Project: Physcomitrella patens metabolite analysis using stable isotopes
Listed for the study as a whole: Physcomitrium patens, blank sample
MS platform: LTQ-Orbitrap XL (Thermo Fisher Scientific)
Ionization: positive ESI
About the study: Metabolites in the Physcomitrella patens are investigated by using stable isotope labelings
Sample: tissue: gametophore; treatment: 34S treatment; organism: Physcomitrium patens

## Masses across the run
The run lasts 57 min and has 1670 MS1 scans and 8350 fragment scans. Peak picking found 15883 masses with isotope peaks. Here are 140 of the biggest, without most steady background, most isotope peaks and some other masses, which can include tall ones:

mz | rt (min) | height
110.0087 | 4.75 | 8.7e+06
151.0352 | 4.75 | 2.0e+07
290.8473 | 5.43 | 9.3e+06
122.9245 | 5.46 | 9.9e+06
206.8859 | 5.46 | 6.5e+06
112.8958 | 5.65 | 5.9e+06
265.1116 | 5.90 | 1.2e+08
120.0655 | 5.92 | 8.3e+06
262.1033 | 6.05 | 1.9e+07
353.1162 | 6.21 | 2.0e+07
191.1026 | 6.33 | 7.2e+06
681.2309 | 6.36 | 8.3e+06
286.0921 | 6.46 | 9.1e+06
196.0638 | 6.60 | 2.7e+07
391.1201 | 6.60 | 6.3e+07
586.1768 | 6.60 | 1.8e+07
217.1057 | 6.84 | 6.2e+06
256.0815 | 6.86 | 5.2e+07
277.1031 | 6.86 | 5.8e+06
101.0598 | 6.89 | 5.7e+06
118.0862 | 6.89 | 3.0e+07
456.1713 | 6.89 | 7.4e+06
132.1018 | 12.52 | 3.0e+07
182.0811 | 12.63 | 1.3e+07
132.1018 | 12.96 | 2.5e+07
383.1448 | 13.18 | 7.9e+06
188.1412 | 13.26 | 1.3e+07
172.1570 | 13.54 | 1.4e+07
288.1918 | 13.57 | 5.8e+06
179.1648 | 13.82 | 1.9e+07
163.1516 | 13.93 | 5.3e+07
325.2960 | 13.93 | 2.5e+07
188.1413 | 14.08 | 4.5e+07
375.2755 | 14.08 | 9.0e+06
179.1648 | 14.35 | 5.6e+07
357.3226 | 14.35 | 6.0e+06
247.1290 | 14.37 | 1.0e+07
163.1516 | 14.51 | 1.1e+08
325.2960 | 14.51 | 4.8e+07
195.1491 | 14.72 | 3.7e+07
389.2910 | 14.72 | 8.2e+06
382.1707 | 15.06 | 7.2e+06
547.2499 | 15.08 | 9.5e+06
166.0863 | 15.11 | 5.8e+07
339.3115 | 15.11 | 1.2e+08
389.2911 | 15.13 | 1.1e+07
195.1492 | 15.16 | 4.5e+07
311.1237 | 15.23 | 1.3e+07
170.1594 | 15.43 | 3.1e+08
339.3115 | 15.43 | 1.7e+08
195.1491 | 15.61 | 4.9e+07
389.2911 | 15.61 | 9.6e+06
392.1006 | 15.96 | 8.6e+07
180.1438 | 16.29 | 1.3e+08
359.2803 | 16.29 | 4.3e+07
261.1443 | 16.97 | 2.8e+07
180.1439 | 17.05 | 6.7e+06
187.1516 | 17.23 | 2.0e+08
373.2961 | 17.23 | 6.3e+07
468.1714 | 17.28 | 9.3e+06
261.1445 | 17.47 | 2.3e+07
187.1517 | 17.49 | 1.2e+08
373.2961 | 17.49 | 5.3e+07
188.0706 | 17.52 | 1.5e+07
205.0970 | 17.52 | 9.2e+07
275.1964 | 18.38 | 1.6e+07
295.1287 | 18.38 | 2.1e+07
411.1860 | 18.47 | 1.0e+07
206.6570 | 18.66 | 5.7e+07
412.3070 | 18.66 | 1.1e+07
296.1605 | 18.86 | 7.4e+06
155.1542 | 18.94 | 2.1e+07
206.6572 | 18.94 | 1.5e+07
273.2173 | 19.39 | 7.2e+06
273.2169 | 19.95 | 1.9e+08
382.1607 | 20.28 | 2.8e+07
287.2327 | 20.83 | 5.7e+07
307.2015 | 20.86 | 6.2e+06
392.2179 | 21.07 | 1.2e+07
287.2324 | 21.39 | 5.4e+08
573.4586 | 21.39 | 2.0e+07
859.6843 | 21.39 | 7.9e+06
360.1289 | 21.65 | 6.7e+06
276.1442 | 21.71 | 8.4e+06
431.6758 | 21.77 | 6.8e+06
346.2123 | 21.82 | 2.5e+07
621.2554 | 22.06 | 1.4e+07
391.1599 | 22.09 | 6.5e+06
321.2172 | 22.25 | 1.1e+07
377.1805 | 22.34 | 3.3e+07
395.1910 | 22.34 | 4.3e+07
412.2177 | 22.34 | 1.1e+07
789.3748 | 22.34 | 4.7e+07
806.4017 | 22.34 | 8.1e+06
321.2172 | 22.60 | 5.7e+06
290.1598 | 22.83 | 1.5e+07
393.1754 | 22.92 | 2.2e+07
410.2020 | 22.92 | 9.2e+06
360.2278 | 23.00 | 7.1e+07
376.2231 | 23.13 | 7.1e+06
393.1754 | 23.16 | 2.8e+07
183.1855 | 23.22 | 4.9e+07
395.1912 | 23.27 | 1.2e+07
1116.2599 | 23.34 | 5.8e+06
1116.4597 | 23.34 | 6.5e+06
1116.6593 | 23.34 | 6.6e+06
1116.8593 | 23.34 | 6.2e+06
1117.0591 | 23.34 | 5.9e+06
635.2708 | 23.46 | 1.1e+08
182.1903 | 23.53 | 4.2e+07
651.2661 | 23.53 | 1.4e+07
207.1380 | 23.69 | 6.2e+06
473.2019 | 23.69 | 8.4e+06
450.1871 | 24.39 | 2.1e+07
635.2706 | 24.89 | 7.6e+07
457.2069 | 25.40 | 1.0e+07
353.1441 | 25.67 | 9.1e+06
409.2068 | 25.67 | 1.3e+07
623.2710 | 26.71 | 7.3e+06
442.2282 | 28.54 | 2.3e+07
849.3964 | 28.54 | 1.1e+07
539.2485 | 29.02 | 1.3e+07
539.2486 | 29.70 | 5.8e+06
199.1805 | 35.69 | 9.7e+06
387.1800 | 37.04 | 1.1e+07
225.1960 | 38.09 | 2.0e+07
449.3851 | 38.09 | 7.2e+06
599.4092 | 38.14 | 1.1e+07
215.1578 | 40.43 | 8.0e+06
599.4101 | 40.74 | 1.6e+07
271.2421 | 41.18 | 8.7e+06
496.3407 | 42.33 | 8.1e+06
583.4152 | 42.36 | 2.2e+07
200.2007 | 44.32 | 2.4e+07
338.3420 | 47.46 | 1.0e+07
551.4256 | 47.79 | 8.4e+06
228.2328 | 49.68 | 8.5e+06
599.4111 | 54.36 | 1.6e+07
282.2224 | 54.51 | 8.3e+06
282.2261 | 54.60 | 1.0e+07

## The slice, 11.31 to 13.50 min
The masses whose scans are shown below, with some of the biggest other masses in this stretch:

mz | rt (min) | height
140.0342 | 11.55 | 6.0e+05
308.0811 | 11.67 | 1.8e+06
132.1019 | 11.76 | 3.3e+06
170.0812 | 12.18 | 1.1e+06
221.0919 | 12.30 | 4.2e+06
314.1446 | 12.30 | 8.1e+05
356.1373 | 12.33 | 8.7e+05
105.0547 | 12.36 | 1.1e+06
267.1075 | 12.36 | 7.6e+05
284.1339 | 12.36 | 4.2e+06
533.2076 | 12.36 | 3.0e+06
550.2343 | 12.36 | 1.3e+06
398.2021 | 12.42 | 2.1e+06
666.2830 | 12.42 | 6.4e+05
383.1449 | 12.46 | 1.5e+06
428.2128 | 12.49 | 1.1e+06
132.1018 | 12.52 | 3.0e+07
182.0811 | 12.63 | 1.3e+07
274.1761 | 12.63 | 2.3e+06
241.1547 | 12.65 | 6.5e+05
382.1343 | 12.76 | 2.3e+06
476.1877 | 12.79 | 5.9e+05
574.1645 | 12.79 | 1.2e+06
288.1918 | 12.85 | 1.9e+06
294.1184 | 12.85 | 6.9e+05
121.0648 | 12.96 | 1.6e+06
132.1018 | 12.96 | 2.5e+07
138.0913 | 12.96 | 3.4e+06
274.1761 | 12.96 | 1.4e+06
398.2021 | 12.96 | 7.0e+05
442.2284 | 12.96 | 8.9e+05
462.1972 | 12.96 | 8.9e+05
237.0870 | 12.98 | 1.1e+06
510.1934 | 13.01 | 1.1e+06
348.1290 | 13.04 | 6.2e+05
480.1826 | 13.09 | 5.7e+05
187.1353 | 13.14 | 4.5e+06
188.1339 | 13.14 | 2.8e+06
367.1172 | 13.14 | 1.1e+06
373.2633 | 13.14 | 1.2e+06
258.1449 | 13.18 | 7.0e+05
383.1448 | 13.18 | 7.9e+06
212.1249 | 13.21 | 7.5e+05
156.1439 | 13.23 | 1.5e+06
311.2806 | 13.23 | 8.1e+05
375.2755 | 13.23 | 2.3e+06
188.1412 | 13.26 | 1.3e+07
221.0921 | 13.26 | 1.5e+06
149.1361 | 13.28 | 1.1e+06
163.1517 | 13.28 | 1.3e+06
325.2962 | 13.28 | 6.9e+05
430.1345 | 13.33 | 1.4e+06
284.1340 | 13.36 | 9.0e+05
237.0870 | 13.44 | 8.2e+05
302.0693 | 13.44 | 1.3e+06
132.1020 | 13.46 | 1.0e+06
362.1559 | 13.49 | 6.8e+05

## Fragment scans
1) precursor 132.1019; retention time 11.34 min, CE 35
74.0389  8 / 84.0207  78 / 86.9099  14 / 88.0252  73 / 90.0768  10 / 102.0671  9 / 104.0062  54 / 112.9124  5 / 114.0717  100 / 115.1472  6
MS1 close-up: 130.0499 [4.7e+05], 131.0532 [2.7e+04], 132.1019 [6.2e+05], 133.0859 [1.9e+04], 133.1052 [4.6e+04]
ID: Tentative composition C6H14NO2+. Much of the strong signal is not assigned to this ion.

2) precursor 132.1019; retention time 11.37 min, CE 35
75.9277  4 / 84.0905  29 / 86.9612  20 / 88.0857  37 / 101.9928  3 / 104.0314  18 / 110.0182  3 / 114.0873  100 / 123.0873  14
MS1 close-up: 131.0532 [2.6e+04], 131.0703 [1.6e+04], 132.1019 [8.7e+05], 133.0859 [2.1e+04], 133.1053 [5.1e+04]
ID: Tentative composition C6H14NO2+. Much of the strong signal is not assigned to this ion.

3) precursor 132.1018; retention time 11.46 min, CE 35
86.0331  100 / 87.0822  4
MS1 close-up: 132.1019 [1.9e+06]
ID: Tentative composition C6H14NO2+. This scan alone may not settle the call. Much of the strong signal is not assigned to this ion.

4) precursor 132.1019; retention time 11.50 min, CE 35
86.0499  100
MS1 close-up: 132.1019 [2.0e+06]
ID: Tentative composition C6H14NO2+. This scan alone may not settle the call. Much of the strong signal is not assigned to this ion.

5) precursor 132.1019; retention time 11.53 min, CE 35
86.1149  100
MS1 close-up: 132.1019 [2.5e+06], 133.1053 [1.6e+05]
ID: Tentative composition C6H14NO2+. This scan alone may not settle the call. Much of the strong signal is not assigned to this ion.

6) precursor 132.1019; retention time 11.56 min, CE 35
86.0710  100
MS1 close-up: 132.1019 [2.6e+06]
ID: Tentative composition C6H14NO2+. This scan alone may not settle the call.

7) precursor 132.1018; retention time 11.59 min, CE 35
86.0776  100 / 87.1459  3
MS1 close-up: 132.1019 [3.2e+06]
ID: Tentative composition C6H14NO2+. This scan alone may not settle the call. Much of the strong signal is not assigned to this ion.

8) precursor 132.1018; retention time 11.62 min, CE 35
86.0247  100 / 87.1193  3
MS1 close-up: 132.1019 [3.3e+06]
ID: Tentative composition C6H14NO2+. Much of the strong signal is not assigned to this ion.

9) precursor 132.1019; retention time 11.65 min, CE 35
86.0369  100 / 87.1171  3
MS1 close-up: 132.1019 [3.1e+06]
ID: Tentative composition C6H14NO2+. This scan alone may not settle the call.

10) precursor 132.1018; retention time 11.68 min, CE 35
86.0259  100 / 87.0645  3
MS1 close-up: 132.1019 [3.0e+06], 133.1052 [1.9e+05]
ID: Tentative composition C6H14NO2+. This scan alone may not settle the call. Much of the strong signal is not assigned to this ion.

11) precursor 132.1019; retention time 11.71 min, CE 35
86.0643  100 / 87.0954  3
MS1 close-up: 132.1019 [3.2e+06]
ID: Tentative composition C6H14NO2+. This scan alone may not settle the call. Much of the strong signal is not assigned to this ion.

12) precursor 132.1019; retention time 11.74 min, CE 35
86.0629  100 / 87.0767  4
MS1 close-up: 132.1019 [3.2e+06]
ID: Tentative composition C6H14NO2+. This scan alone may not settle the call. Much of the strong signal is not assigned to this ion.

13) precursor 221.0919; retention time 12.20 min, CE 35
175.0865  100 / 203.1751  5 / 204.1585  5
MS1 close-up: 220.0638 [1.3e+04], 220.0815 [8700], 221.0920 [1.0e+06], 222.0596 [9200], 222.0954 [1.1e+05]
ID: Tentative composition C11H13N2O3+.
Fragment ions:
- m/z 175.0865 C10H11N2O+ loss of CH2O2

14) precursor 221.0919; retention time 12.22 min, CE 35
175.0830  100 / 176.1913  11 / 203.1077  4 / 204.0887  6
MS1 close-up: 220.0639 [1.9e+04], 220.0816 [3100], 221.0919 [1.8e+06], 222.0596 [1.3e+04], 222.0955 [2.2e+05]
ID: Tentative composition C11H13N2O3+. This scan alone may not settle the call.

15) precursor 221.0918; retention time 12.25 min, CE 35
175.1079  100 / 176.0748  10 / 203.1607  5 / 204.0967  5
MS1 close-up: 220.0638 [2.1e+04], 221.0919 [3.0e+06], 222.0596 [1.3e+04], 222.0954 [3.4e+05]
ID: Tentative composition C11H13N2O3+. This scan alone may not settle the call. Much of the strong signal is not assigned to this ion.

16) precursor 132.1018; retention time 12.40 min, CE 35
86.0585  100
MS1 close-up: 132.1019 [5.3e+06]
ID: Tentative composition C6H14NO2+.
Fragment ions:
- m/z 86.0585 C4H8NO+ loss of C2H6O

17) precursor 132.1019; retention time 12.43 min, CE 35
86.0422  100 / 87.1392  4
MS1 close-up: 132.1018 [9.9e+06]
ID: Tentative composition C6H14NO2+. This scan alone may not settle the call. Much of the strong signal is not assigned to this ion.

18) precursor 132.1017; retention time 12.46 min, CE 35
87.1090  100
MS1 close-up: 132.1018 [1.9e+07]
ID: Tentative composition C6H14NO2+. Much of the strong signal is not assigned to this ion.

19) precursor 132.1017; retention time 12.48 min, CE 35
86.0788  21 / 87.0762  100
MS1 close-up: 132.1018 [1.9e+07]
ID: Ion formula C6H14NO2+; adduct and structure open. This scan alone may not settle the call. Much of the strong signal is not assigned to this ion.

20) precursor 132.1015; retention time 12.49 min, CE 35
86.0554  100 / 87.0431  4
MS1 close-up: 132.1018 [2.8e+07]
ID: Tentative composition C6H14NO2+. This scan alone may not settle the call. Much of the strong signal is not assigned to this ion.

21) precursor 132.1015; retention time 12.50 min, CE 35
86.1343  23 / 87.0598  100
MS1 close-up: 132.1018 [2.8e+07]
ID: Tentative composition C6H14NO2+. This scan alone may not settle the call. Much of the strong signal is not assigned to this ion.

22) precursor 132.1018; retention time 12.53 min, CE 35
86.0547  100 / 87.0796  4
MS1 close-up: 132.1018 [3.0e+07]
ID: Tentative composition C6H14NO2+. This scan alone may not settle the call. Much of the strong signal is not assigned to this ion.

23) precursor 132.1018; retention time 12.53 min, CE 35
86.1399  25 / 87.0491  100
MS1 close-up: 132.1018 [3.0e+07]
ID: Ion formula C6H14NO2+; adduct and structure open. This scan alone may not settle the call. Much of the strong signal is not assigned to this ion.

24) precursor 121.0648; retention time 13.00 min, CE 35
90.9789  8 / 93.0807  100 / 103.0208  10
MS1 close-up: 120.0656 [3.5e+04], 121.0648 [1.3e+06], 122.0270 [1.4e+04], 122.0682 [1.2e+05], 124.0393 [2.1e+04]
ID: Tentative composition C8H9O+. Another ion of the same compound would help confirm this. Much of the strong signal is not assigned to this ion.

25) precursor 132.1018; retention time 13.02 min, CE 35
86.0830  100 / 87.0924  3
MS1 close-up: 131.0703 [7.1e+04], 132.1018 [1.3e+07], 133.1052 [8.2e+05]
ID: Ion formula C6H14NO2+; adduct and structure open. Much of the strong signal is not assigned to this ion.

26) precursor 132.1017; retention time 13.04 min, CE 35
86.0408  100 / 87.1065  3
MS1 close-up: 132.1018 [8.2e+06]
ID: Tentative composition C6H14NO2+. This scan alone may not settle the call. Much of the strong signal is not assigned to this ion.

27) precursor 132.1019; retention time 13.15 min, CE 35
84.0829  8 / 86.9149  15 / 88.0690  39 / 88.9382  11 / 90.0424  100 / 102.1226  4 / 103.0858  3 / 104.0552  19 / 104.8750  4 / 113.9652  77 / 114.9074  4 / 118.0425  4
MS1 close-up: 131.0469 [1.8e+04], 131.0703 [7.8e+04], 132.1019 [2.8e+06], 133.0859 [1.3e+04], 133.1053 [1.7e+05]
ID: Tentative composition C6H14NO2+. Much of the strong signal is not assigned to this ion.

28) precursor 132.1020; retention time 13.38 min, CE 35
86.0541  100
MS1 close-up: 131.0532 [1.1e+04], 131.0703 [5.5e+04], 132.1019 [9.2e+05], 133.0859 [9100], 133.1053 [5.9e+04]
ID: Ion formula C6H14NO2+; adduct and structure open. This scan alone may not settle the call. Much of the strong signal is not assigned to this ion.

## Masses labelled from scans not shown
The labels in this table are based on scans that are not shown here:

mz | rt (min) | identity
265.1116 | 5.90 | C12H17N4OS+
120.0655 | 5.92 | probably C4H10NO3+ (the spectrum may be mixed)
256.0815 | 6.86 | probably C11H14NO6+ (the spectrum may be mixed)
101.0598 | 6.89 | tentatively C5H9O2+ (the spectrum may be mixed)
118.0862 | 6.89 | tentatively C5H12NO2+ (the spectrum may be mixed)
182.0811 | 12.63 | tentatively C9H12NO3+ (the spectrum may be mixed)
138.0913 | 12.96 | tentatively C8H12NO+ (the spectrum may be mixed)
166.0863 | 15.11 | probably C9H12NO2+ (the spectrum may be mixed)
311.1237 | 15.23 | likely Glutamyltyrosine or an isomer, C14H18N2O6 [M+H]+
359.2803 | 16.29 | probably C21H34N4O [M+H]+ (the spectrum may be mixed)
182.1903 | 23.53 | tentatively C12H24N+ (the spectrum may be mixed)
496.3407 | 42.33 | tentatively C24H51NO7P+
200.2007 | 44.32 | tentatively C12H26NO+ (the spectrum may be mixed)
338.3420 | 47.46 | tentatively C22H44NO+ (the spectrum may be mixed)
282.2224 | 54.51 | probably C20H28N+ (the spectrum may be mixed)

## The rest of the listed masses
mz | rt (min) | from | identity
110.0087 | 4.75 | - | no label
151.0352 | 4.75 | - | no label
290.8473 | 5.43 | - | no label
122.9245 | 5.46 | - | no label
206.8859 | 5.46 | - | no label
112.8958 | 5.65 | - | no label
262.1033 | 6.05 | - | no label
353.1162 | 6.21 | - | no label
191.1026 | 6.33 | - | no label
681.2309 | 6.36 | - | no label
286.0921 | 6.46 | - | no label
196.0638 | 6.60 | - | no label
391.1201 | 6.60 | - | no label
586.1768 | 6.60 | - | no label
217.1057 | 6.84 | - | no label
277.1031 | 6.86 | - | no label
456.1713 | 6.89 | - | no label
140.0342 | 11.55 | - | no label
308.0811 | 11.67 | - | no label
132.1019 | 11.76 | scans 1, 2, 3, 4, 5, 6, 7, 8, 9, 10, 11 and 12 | tentatively C6H14NO2+ (the spectrum may be mixed)
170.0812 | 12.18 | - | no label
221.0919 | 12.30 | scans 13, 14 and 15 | tentatively C11H13N2O3+
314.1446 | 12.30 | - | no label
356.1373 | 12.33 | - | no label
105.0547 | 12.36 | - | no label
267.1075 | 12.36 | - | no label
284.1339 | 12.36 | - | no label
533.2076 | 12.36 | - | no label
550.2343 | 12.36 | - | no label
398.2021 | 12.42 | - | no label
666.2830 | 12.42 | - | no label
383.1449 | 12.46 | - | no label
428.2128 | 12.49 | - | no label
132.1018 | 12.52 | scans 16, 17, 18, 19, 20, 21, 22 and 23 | tentatively C6H14NO2+
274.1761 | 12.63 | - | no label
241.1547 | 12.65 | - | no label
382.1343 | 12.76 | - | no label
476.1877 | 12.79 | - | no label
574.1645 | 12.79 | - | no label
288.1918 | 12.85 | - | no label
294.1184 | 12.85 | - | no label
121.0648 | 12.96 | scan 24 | tentatively C8H9O+ (the spectrum may be mixed)
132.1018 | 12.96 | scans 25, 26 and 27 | probably C6H14NO2+ (the spectrum may be mixed)
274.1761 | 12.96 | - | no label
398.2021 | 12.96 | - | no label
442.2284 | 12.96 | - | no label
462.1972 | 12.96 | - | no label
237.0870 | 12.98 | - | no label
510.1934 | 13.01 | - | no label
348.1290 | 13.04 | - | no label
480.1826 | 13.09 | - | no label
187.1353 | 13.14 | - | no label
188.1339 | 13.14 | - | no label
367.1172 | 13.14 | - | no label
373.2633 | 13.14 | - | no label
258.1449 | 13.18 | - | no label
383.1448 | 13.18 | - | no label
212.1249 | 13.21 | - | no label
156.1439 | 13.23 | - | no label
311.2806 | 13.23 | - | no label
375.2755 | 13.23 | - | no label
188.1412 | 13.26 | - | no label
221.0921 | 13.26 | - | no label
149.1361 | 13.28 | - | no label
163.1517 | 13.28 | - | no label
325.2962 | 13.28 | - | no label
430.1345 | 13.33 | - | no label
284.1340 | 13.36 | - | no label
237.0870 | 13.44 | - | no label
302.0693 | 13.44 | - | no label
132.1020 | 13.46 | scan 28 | probably C6H14NO2+ (the spectrum may be mixed)
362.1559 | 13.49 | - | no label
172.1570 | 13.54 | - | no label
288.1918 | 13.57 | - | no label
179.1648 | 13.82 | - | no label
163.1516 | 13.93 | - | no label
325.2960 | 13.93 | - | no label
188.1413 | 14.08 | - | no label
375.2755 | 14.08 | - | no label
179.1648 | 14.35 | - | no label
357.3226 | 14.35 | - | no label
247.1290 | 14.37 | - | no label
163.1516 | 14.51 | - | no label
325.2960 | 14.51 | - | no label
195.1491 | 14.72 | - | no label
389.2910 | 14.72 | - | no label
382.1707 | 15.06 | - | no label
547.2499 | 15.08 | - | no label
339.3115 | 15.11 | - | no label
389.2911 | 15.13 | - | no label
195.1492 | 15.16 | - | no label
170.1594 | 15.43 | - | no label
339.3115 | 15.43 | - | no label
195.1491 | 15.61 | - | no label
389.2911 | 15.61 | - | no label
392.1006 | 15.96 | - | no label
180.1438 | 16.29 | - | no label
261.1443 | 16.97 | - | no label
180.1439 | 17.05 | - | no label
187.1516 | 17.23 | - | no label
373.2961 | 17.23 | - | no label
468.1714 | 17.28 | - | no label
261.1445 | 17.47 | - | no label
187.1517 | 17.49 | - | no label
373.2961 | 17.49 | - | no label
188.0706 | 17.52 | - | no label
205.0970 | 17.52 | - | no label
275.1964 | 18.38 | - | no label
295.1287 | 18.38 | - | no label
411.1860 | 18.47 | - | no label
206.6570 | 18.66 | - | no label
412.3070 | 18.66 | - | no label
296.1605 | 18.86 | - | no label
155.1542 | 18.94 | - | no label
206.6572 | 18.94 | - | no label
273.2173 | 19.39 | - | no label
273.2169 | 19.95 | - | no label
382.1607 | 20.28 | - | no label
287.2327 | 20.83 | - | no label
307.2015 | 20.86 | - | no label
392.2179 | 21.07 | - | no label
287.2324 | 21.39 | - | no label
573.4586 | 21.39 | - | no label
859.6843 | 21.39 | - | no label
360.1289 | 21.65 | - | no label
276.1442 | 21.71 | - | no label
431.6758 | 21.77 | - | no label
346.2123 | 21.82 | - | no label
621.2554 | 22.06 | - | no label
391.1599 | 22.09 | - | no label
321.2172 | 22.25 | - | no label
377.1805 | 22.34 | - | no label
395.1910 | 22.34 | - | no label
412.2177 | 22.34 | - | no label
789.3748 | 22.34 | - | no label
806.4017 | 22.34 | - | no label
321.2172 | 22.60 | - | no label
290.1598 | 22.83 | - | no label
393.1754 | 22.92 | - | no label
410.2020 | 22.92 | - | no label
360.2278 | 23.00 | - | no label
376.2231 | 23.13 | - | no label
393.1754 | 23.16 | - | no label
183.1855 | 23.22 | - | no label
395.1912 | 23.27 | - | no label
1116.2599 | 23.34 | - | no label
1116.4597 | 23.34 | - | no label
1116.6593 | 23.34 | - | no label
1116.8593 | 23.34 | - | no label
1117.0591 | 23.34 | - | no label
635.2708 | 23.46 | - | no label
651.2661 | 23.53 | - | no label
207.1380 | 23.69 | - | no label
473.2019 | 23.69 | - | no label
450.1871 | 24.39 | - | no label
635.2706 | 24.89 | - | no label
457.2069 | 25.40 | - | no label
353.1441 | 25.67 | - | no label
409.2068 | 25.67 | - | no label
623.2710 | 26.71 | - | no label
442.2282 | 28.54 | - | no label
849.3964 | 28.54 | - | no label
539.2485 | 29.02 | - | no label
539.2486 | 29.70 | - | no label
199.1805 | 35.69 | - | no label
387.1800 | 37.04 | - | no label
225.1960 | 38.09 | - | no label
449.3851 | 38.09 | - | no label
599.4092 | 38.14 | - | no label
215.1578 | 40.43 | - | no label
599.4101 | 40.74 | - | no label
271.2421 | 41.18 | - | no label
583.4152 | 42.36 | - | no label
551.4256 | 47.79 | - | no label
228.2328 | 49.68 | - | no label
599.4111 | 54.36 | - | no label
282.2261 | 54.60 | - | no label